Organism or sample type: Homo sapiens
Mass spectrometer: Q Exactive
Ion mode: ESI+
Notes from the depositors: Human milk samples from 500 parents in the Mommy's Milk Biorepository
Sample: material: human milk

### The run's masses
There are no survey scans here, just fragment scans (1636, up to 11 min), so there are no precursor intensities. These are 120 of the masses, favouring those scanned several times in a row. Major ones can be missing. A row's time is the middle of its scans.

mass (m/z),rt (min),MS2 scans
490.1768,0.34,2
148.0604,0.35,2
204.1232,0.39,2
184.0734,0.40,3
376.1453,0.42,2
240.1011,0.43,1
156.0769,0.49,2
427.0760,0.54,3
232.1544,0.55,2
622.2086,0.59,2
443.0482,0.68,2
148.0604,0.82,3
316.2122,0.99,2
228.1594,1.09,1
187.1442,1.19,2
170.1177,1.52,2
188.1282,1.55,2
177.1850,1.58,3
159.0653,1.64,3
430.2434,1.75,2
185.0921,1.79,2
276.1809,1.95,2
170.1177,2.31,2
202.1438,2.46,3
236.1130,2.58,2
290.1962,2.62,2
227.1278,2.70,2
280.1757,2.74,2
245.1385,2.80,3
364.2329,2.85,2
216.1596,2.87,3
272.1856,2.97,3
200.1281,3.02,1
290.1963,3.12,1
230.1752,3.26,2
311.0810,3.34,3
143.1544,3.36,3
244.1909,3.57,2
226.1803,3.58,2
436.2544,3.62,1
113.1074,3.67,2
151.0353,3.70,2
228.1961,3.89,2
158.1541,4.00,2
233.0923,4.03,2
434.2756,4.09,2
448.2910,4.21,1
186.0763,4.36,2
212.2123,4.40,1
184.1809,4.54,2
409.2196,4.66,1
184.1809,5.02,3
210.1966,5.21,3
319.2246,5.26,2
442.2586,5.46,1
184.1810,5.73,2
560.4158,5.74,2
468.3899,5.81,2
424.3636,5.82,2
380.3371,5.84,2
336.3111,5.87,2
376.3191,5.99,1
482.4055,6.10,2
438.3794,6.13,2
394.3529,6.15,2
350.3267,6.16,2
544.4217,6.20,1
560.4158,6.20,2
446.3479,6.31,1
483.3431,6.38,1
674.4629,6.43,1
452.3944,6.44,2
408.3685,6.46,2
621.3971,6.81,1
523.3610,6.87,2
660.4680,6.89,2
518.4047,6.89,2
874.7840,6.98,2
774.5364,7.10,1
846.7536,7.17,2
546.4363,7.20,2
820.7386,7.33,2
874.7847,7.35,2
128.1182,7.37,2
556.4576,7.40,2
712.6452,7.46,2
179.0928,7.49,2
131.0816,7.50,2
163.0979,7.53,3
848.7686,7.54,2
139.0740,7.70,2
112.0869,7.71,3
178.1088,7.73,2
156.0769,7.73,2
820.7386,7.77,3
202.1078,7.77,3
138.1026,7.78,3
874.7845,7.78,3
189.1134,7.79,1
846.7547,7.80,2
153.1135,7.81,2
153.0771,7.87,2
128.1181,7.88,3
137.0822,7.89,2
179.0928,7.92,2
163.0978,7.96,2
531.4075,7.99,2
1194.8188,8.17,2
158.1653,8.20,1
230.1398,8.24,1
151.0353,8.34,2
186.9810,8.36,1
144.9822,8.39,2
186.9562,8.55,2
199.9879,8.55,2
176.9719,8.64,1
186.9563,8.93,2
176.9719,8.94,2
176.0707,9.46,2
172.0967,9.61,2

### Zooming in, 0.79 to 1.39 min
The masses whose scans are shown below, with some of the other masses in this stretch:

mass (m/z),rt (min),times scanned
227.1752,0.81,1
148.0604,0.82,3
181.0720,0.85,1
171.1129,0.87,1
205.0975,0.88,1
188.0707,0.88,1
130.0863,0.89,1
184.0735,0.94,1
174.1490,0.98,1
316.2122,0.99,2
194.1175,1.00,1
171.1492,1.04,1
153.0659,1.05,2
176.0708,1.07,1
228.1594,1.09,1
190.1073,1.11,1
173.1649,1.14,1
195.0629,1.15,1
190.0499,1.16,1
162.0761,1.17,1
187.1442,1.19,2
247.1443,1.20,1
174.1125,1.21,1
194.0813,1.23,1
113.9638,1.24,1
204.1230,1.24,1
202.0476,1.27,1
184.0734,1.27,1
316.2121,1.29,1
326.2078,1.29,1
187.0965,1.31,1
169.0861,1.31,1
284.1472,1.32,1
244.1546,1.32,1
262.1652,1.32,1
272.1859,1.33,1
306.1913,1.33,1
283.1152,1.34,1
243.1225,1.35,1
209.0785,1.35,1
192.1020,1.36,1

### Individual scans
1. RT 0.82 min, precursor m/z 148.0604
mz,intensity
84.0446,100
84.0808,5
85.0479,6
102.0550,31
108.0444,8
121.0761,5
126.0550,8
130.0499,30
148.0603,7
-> Formula C5H9NO4, ion [M+H]+. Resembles glutamic acid (NC(CCC(=O)O)C(=O)O) but not peak for peak; possibly an isomer. Belongs to Organic acids and derivatives > Carboxylic acids and derivatives.
Annotated peaks:
84.0446 C4H6NO+ loss of CH2O2 + H2O
102.0550 C4H8NO2+ loss of CH2O2
130.0499 C5H8NO3+ loss of H2O
148.0603 precursor

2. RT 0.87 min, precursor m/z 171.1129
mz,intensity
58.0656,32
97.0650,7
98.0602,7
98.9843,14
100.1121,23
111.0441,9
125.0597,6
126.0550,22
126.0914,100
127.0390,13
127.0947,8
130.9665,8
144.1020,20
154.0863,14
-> The ion is C8H15N2O2+. Estimated probability 1.00.
Annotated peaks:
58.0656 C3H8N+
97.0650 C6H9O+ loss of C2H6N2O
98.0602 C5H8NO+ loss of C3H7NO
100.1121 C6H14N+ loss of C2HNO2
111.0441 C6H7O2+ loss of C2H8N2
125.0597 C7H9O2+ loss of CH6N2
126.0550 C6H8NO2+ loss of C2H7N
126.0914 C7H12NO+ loss of CH3NO
144.1020 C7H14NO2+ loss of HCN
154.0863 C8H12NO2+ loss of NH3

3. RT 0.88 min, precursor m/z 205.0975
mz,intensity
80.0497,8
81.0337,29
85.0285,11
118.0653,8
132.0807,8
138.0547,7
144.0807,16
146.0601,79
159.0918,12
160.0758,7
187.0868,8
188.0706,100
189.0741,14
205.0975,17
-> Level 3: C11H12N2O2 | [M+H]+ | Tryptophan or isomer | NC(Cc1c[nH]c2ccccc12)C(=O)O Alternative with the same formula: O=C(O)CNCc1c[nH]c2ccccc12. Class: Organoheterocyclic compounds > Indoles and derivatives.
Annotated peaks:
118.0653 C8H8N+ loss of C3H5NO2
132.0807 C9H10N+ loss of C2H3NO2
144.0807 C10H10N+ loss of CH3NO2
146.0601 C9H8NO+ loss of C2H5NO
159.0918 C10H11N2+ loss of CH2O2
160.0758 C10H10NO+ loss of CH3NO
188.0706 C11H10NO2+ loss of NH3
205.0975 precursor

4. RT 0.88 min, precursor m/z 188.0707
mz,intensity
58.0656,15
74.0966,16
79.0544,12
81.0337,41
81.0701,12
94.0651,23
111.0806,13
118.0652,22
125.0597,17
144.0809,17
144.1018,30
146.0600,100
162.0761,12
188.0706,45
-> Comes out with scan 3, and the two masses fit one molecule, C11H12N2O2, as [M+H]+ there and [M+H-NH3]+ here. The ion is then C11H10NO2+.
Annotated peaks:
79.0544 C6H7+
81.0337 C5H5O+
118.0652 C8H8N+ loss of C3H2O2
144.0809 C10H10N+ loss of CO2
146.0600 C9H8NO+ loss of C2H2O
188.0706 precursor

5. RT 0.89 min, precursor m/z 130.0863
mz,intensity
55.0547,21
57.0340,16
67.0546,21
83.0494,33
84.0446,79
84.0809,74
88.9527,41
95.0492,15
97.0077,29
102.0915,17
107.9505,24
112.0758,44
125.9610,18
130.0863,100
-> The ion is C6H12NO2+. Estimated probability 1.00.
Possible structures (probability):
Nipecotic acid, O=C(O)C1CCCNC1 as [M+H]+ 0.10
Afegostat, OCC1CNCC(O)C1O as [M+H-H2O]+ 0.09
Isonipecotic acid, O=C(O)C1CCNCC1 as [M+H]+ 0.04
not listed 0.77
Annotated peaks:
55.0547 C4H7+ loss of C2H5NO2
57.0340 C3H5O+ loss of C3H7NO
67.0546 C5H7+ loss of CH5NO2
83.0494 C5H7O+ loss of CH5NO
84.0446 C4H6NO+ loss of C2H6O
84.0809 C5H10N+ loss of CH2O2
95.0492 C6H7O+ loss of H2O + NH3
102.0915 C5H12NO+ loss of CO
112.0758 C6H10NO+ loss of H2O
130.0863 precursor

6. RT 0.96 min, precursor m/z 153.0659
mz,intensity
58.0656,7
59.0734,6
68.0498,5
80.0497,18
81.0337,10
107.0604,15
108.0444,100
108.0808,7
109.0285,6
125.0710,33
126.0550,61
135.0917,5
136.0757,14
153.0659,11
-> Ion C7H9N2O2+, likely [M+H]+ of C7H8N2O2; structure open. Estimated probability 0.85.
Annotated peaks:
68.0498 C4H6N+ loss of C3H3NO2
80.0497 C5H6N+ loss of C2H3NO2
81.0337 C5H5O+ loss of C2H4N2O
107.0604 C6H7N2+ loss of CH2O2
108.0444 C6H6NO+ loss of CH3NO
109.0285 C6H5O2+ loss of CH4N2
125.0710 C6H9N2O+ loss of CO
126.0550 C6H8NO2+ loss of HCN
153.0659 precursor

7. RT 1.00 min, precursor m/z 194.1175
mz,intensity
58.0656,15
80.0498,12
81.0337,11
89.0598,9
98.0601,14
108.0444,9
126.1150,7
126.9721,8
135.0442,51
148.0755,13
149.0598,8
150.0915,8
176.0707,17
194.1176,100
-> The ion is C11H16NO2+. Estimated probability 0.99.
Possible structures (probability):
(3-carboxyphenyl)methyl-trimethylazanium, C[N+](C)(C)Cc1cccc(C(=O)O)c1 as [M]+ 0.21
(4-carboxyphenyl)methyl-trimethylazanium, C[N+](C)(C)Cc1ccc(C(=O)O)cc1 as [M]+ 0.15
1,3-Benzodioxolylbutanamine, CCC(N)Cc1ccc2c(c1)OCO2 as [M+H]+ 0.08
C[N+](C)(C)Cc1ccc2c(c1)OCO2 as [M]+ (in silico) 0.03
not listed 0.53
Annotated peaks:
58.0656 C3H8N+
80.0498 C5H6N+
81.0337 C5H5O+
98.0601 C5H8NO+ loss of C6H8O
108.0444 C6H6NO+ loss of C5H10O
135.0442 C8H7O2+ loss of C3H9N
148.0755 C9H10NO+ loss of C2H6O
149.0598 C9H9O2+ loss of C2H7N
150.0915 C9H12NO+ loss of C2H4O
194.1176 precursor

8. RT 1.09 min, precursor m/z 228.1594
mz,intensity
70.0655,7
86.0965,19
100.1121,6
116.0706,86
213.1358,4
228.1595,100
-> Ion C12H22NO3+, likely [M+H]+ of C12H21NO3; structure open. Estimated probability 0.79. Likely class: Carboxylic acids and derivatives.
Annotated peaks:
70.0655 C4H8N+
86.0965 C5H12N+
100.1121 C6H14N+
116.0706 C5H10NO2+
228.1595 precursor

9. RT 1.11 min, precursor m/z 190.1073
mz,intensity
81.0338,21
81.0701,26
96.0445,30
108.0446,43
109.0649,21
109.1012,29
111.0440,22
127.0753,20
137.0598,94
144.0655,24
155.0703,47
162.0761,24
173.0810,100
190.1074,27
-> The ion is C8H16NO4+. Estimated probability 0.98.
Annotated peaks:
81.0338 C5H5O+
81.0701 C6H9+
109.0649 C7H9O+
111.0440 C6H7O2+
127.0753 C7H11O2+ loss of CH5NO2
137.0598 C8H9O2+ loss of 2 H2O + NH3
155.0703 C8H11O3+ loss of H2O + NH3
162.0761 C6H12NO4+ loss of C2H4
173.0810 C8H13O4+ loss of NH3
190.1074 precursor

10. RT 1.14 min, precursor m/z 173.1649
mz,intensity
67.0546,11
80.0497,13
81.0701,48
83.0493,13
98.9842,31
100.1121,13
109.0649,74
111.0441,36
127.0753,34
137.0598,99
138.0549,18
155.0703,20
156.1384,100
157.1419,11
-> Ion C9H21N2O+, likely [M+H]+ of C9H20N2O; structure open. Much of the strong signal is not assigned to this ion.

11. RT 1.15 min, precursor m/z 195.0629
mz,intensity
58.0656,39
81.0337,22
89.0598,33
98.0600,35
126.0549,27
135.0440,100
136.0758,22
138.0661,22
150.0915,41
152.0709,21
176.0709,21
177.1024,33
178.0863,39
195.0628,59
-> The ion is C8H12NaO4+. This ion alone may not settle the call.

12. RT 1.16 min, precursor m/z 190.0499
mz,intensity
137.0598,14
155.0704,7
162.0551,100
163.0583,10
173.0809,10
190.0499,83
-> Tentatively Kynurenic acid, O=C(O)c1cc(=O)c2ccccc2[nH]1 (C10H7NO3, [M+H]+). Estimated probability 0.61.
Possible structures for C10H7NO3 [M+H]+ (probability):
Kynurenic acid, O=C(O)c1cc(=O)c2ccccc2[nH]1 0.61
8-hydroxy-2-quinolinecarboxylic acid, O=C(O)c1ccc2cccc(O)c2n1 0.06
not listed 0.33
Annotated peaks:
162.0551 C9H8NO2+ loss of CO
190.0499 precursor

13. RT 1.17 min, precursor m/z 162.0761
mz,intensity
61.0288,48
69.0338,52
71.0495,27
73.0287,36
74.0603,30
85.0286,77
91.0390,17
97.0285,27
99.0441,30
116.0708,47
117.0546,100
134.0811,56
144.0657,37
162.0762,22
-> The ion is best explained as C6H12NO4+.
Annotated peaks:
61.0288 C2H5O2+
69.0338 C4H5O+ loss of C2H7NO3
71.0495 C4H7O+ loss of C2H5NO3
73.0287 C3H5O2+ loss of C3H7NO2
74.0603 C3H8NO+ loss of C3H4O3
85.0286 C4H5O2+ loss of C2H7NO2
91.0390 C3H7O3+ loss of C3H5NO
97.0285 C5H5O2+
99.0441 C5H7O2+ loss of CH5NO2
116.0708 C5H10NO2+ loss of CH2O2
117.0546 C5H9O3+ loss of CH3NO
134.0811 C5H12NO3+ loss of CO
144.0657 C6H10NO3+ loss of H2O
162.0762 precursor

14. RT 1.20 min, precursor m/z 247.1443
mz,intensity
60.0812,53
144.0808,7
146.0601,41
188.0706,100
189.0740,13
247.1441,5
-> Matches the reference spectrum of Hypaphorine. Formula C14H18N2O2, ion [M+H]+, structure C[N+](C)(C)C(Cc1c[nH]c2ccccc12)C(=O)[O-]. (Organic acids and derivatives / Carboxylic acids and derivatives).
Annotated peaks:
60.0812 C3H10N+ protonated trimethylamine
144.0808 C10H10N+
146.0601 C9H8NO+
188.0706 C11H10NO2+ loss of C3H9N
247.1441 precursor

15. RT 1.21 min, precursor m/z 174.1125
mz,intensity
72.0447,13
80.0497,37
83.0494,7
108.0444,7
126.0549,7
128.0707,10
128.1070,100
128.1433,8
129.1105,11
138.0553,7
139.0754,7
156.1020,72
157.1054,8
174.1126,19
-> Ion C8H16NO3+, likely [M+H]+ of C8H15NO3; structure open. Estimated probability 0.90.
Annotated peaks:
72.0447 C3H6NO+
80.0497 C5H6N+
83.0494 C5H7O+ loss of C3H9NO2
108.0444 C6H6NO+
126.0549 C6H8NO2+
128.0707 C6H10NO2+ loss of C2H6O
128.1070 C7H14NO+ loss of CH2O2
139.0754 C8H11O2+ loss of H2O + NH3
156.1020 C8H14NO2+ loss of H2O
174.1126 precursor

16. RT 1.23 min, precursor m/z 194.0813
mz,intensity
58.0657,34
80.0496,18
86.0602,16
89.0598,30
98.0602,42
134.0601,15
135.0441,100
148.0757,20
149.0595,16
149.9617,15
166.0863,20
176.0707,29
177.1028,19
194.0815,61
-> The ion is C10H12NO3+. Estimated probability 0.99.
Annotated peaks:
58.0657 C3H8N+
80.0496 C5H6N+
86.0602 C4H8NO+
89.0598 C4H9O2+
98.0602 C5H8NO+ loss of C5H4O2
134.0601 C8H8NO+ loss of C2H4O2
135.0441 C8H7O2+ loss of C2H5NO
148.0757 C9H10NO+ loss of CH2O2
149.0595 C9H9O2+ loss of CH3NO
166.0863 C9H12NO2+ loss of CO
176.0707 C10H10NO2+ loss of H2O
194.0815 precursor

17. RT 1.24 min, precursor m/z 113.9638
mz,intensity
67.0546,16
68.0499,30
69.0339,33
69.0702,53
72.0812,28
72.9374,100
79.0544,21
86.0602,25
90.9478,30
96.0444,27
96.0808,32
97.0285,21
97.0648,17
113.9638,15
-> Probably not a sample metabolite as such: iron adduct ion, FeC2H4NO+. A better scan would help confirm this. Estimated probability 0.95.

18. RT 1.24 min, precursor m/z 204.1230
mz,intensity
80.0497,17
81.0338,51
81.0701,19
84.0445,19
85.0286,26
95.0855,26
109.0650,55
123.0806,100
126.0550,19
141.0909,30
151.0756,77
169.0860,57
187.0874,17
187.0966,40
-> The ion is C9H18NO4+. Estimated probability 1.00.
Annotated peaks:
81.0338 C5H5O+
81.0701 C6H9+
85.0286 C4H5O2+
95.0855 C7H11+
109.0650 C7H9O+
123.0806 C8H11O+
141.0909 C8H13O2+ loss of CH5NO2
151.0756 C9H11O2+ loss of 2 H2O + NH3
169.0860 C9H13O3+ loss of H2O + NH3
187.0966 C9H15O4+ loss of NH3

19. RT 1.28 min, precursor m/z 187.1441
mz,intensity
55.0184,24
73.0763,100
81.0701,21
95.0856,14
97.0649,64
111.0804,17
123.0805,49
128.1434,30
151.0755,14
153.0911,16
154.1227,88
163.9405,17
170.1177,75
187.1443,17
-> The ion is C9H19N2O2+. Estimated probability 0.99.
Annotated peaks:
55.0184 C3H3O+
73.0763 C3H9N2+
81.0701 C6H9+
95.0856 C7H11+ loss of C2H8N2O2
97.0649 C6H9O+ loss of C3H10N2O
111.0804 C7H11O+ loss of C2H8N2O
123.0805 C8H11O+
128.1434 C8H18N+ loss of CHNO2
170.1177 C9H16NO2+ loss of NH3
187.1443 precursor

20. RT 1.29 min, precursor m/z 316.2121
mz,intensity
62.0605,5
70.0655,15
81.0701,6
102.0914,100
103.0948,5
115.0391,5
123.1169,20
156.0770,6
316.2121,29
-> Ion C16H30NO5+, likely [M+H]+ of C16H29NO5; structure open. Estimated probability 0.96. Likely class: Fatty Acyls.
Possible structures for C16H29NO5 [M+H]+ (probability):
COC(=O)CCC(=O)OCCN1C(C)(C)CC(O)CC1(C)C 0.10
CC1(C)CC(OC(=O)CCCC(=O)O)CC(C)(C)N1CCO (in silico) 0.04
COC(=O)CCC(=O)OC1CC(C)(C)N(CCO)C(C)(C)C1 (in silico) 0.04
not listed 0.82
Annotated peaks:
62.0605 C2H8NO+
70.0655 C4H8N+
81.0701 C6H9+
102.0914 C5H12NO+
115.0391 C5H7O3+
123.1169 C9H15+
316.2121 precursor

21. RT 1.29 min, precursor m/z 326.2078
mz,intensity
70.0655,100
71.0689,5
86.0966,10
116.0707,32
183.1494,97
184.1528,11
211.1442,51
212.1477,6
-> Ion C16H28N3O4+, likely [M+H]+ of C16H27N3O4; structure open. Estimated probability 0.99. Likely class: Carboxylic acids and derivatives.
Possible structures for C16H27N3O4 [M+H]+ (probability):
Pro-Leu-Pro, CC(C)CC(NC(=O)C1CCCN1)C(=O)N1CCCC1C(=O)O 0.21
Pro-Ile-Pro, CCC(C)C(NC(=O)C1CCCN1)C(=O)N1CCCC1C(=O)O 0.18
not listed 0.61
Annotated peaks:
70.0655 C4H8N+
86.0966 C5H12N+
116.0707 C5H10NO2+
183.1494 C10H19N2O+
211.1442 C11H19N2O2+

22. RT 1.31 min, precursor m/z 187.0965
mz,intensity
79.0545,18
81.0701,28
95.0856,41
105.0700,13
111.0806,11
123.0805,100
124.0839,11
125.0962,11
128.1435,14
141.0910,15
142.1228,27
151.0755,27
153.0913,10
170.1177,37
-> The ion is C9H15O4+. Estimated probability 1.00.
Annotated peaks:
79.0545 C6H7+
81.0701 C6H9+
95.0856 C7H11+ loss of C2H4O4
105.0700 C8H9+
111.0806 C7H11O+ loss of C2H4O3
123.0805 C8H11O+ loss of CH2O2 + H2O
125.0962 C8H13O+ loss of CH2O3
141.0910 C8H13O2+ loss of CH2O2
151.0755 C9H11O2+ loss of 2 H2O

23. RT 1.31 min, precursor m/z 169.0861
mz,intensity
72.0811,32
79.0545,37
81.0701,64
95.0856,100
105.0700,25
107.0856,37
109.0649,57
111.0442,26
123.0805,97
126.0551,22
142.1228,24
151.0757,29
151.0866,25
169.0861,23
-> The ion is C9H13O3+. Estimated probability 1.00.
Annotated peaks:
79.0545 C6H7+ loss of C3H6O3
81.0701 C6H9+ loss of C3H4O3
95.0856 C7H11+ loss of C2H2O3
105.0700 C8H9+ loss of CH2O2 + H2O
107.0856 C8H11+ loss of CH2O3
109.0649 C7H9O+ loss of C2H4O2
111.0442 C6H7O2+ loss of C3H6O
123.0805 C8H11O+ loss of CH2O2
151.0757 C9H11O2+ loss of H2O
169.0861 precursor

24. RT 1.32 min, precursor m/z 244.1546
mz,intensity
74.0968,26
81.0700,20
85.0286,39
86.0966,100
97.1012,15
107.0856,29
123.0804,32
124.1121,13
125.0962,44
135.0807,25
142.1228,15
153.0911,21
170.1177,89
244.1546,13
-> The ion is C12H22NO4+. Estimated probability 0.99.
Annotated peaks:
74.0968 C4H12N+
81.0700 C6H9+
85.0286 C4H5O2+
86.0966 C5H12N+
97.1012 C7H13+
107.0856 C8H11+
123.0804 C8H11O+
124.1121 C8H14N+
125.0962 C8H13O+
135.0807 C9H11O+
142.1228 C8H16NO+
153.0911 C9H13O2+ loss of C3H9NO2
170.1177 C9H16NO2+ loss of C3H6O2
244.1546 precursor

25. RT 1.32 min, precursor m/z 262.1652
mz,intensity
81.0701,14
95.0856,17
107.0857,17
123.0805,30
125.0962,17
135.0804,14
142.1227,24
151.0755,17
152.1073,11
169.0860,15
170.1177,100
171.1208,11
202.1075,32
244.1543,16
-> The ion is C12H24NO5+. Estimated probability 1.00.
Annotated peaks:
81.0701 C6H9+
95.0856 C7H11+
107.0857 C8H11+
123.0805 C8H11O+
125.0962 C8H13O+
135.0804 C9H11O+
142.1227 C8H16NO+
151.0755 C9H11O2+
152.1073 C9H14NO+
169.0860 C9H13O3+
170.1177 C9H16NO2+ loss of C3H8O3
202.1075 C9H16NO4+ loss of C3H8O
244.1543 C12H22NO4+ loss of H2O

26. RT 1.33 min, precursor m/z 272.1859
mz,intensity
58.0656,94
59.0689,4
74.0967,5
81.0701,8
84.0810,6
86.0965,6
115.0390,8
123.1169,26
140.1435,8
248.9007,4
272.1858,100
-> Ion C14H26NO4+, likely [M+H]+ of C14H25NO4; structure open. Estimated probability 0.94. Likely class: Fatty Acyls.
Possible structures for C14H25NO4 [M+H]+ (probability):
COC(=O)CCC(=O)OC1CC(C)(C)NC(C)(C)C1 0.25
CC1(C)CC(OC(=O)CCCC(=O)O)CC(C)(C)N1 0.23
CC(CC(=O)OC1CC(C)(C)NC(C)(C)C1)C(=O)O 0.04
not listed 0.48
Annotated peaks:
58.0656 C3H8N+
74.0967 C4H12N+
81.0701 C6H9+
84.0810 C5H10N+
86.0965 C5H12N+
115.0390 C5H7O3+
123.1169 C9H15+
140.1435 C9H18N+
272.1858 precursor

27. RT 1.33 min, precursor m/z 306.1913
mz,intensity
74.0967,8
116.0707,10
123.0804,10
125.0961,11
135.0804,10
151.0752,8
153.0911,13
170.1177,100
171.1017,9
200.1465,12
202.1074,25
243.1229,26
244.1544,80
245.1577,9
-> The ion is C14H28NO6+. Estimated probability 0.93.
Annotated peaks:
74.0967 C4H12N+
116.0707 C5H10NO2+
123.0804 C8H11O+
125.0961 C8H13O+
135.0804 C9H11O+
151.0752 C9H11O2+
153.0911 C9H13O2+
170.1177 C9H16NO2+
171.1017 C9H15O3+
202.1074 C9H16NO4+
243.1229 C12H19O5+
244.1544 C12H22NO4+ loss of C2H6O2

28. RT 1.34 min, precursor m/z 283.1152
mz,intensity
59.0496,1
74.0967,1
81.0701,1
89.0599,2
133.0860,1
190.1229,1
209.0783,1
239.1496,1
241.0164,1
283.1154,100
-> Ion C12H20NaO6+, likely [M+Na]+ of C12H20O6; structure open. Estimated probability 0.74.
Annotated peaks:
59.0496 C3H7O+
81.0701 C6H9+
89.0599 C4H9O2+
133.0860 C6H13O3+
209.0783 C9H14NaO4+ loss of C3H6O2
283.1154 precursor

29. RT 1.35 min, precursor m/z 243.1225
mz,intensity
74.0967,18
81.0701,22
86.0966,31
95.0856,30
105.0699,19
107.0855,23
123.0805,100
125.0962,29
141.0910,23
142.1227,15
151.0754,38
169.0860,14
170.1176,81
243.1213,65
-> Mass differences fit C6H10O5 to 81.0701. Fragments with one fitting formula: 170.1176 C9H16NO2+, 169.0860 C9H13O3+, 151.0754 C9H11O2+, 141.0910 C8H13O2+, 125.0962 C8H13O+, 123.0805 C8H11O+, 107.0855 C8H11+, 105.0699 C8H9+, 95.0856 C7H11+, 86.0966 C5H12N+, 81.0701 C6H9+, 74.0967 C4H12N+.

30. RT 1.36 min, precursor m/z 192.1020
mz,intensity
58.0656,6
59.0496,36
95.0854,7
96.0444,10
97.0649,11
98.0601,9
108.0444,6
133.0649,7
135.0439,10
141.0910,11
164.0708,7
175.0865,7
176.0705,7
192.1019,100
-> The ion is C11H14NO2+. Estimated probability 0.97.
Annotated peaks:
58.0656 C3H8N+
59.0496 C3H7O+
95.0854 C7H11+ loss of C4H3NO2
96.0444 C5H6NO+ loss of C6H8O
97.0649 C6H9O+ loss of C5H5NO
98.0601 C5H8NO+ loss of C6H6O
108.0444 C6H6NO+ loss of C5H8O
133.0649 C9H9O+ loss of C2H5NO
135.0439 C8H7O2+ loss of C3H7N
164.0708 C9H10NO2+ loss of C2H4
176.0705 C10H10NO2+ loss of CH4
192.1019 precursor

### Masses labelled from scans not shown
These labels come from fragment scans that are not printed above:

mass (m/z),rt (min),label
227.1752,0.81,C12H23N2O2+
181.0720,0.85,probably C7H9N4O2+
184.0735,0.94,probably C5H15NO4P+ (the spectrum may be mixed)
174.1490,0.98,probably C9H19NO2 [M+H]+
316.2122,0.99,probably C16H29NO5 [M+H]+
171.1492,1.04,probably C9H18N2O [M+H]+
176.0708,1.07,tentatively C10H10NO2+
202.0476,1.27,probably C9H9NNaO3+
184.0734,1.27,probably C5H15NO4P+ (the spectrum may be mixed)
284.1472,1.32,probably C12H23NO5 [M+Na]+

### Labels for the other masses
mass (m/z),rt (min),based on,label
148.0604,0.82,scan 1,"tentatively glutamic acid or an isomer, C5H9NO4 [M+H]+"
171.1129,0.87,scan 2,C8H15N2O2+
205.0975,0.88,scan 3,"tentatively Tryptophan or an isomer, C11H12N2O2 [M+H]+"
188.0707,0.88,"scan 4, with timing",probably [M+H-NH3]+ of the molecule that gives 205.0975 (tentatively Tryptophan or an isomer)
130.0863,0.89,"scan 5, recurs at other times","C6H12NO2+ (perhaps background, or a peak's tail)"
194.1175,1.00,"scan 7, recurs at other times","C11H16NO2+ (perhaps background, or a peak's tail)"
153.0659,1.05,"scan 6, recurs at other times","probably C7H8N2O2 [M+H]+ (perhaps background, or a peak's tail)"
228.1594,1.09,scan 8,probably C12H21NO3 [M+H]+
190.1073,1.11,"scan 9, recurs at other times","C8H16NO4+ (perhaps background, or a peak's tail)"
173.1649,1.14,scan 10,probably C9H20N2O [M+H]+ (the spectrum may be mixed)
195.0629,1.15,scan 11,probably C8H12NaO4+
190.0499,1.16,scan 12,"tentatively Kynurenic acid, C10H7NO3 [M+H]+"
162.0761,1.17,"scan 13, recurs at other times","C6H12NO4+ (perhaps background, or a peak's tail)"
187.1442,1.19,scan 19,C9H19N2O2+
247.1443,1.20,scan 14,"putatively Hypaphorine, C14H18N2O2 [M+H]+"
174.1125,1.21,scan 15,probably C8H15NO3 [M+H]+
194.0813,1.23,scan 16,C10H12NO3+
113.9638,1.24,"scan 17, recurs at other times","probably an iron adduct ion (perhaps background, or a peak's tail)"
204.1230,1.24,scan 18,C9H18NO4+
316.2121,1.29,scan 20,probably C16H29NO5 [M+H]+
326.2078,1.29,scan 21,probably C16H27N3O4 [M+H]+
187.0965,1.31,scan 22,C9H15O4+
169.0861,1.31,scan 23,C9H13O3+
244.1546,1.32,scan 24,C12H22NO4+
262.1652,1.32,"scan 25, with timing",probably [M+H]+ of the molecule that gives 284.1472 (C12H23NO5)
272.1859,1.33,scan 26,probably C14H25NO4 [M+H]+
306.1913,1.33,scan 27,C14H28NO6+
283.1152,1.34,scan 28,probably C12H20O6 [M+Na]+
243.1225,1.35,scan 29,not assigned
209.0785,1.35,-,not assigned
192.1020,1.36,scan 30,C11H14NO2+

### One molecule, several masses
- At 0.88 min, 2 masses probably come from one molecule, tentatively Tryptophan or an isomer (C11H12N2O2): 205.0975 [M+H]+ and 188.0707 [M+H-NH3]+.
- At 1.32 min, 2 masses probably come from one molecule, C12H23NO5: 284.1472 [M+Na]+ and 262.1652 [M+H]+.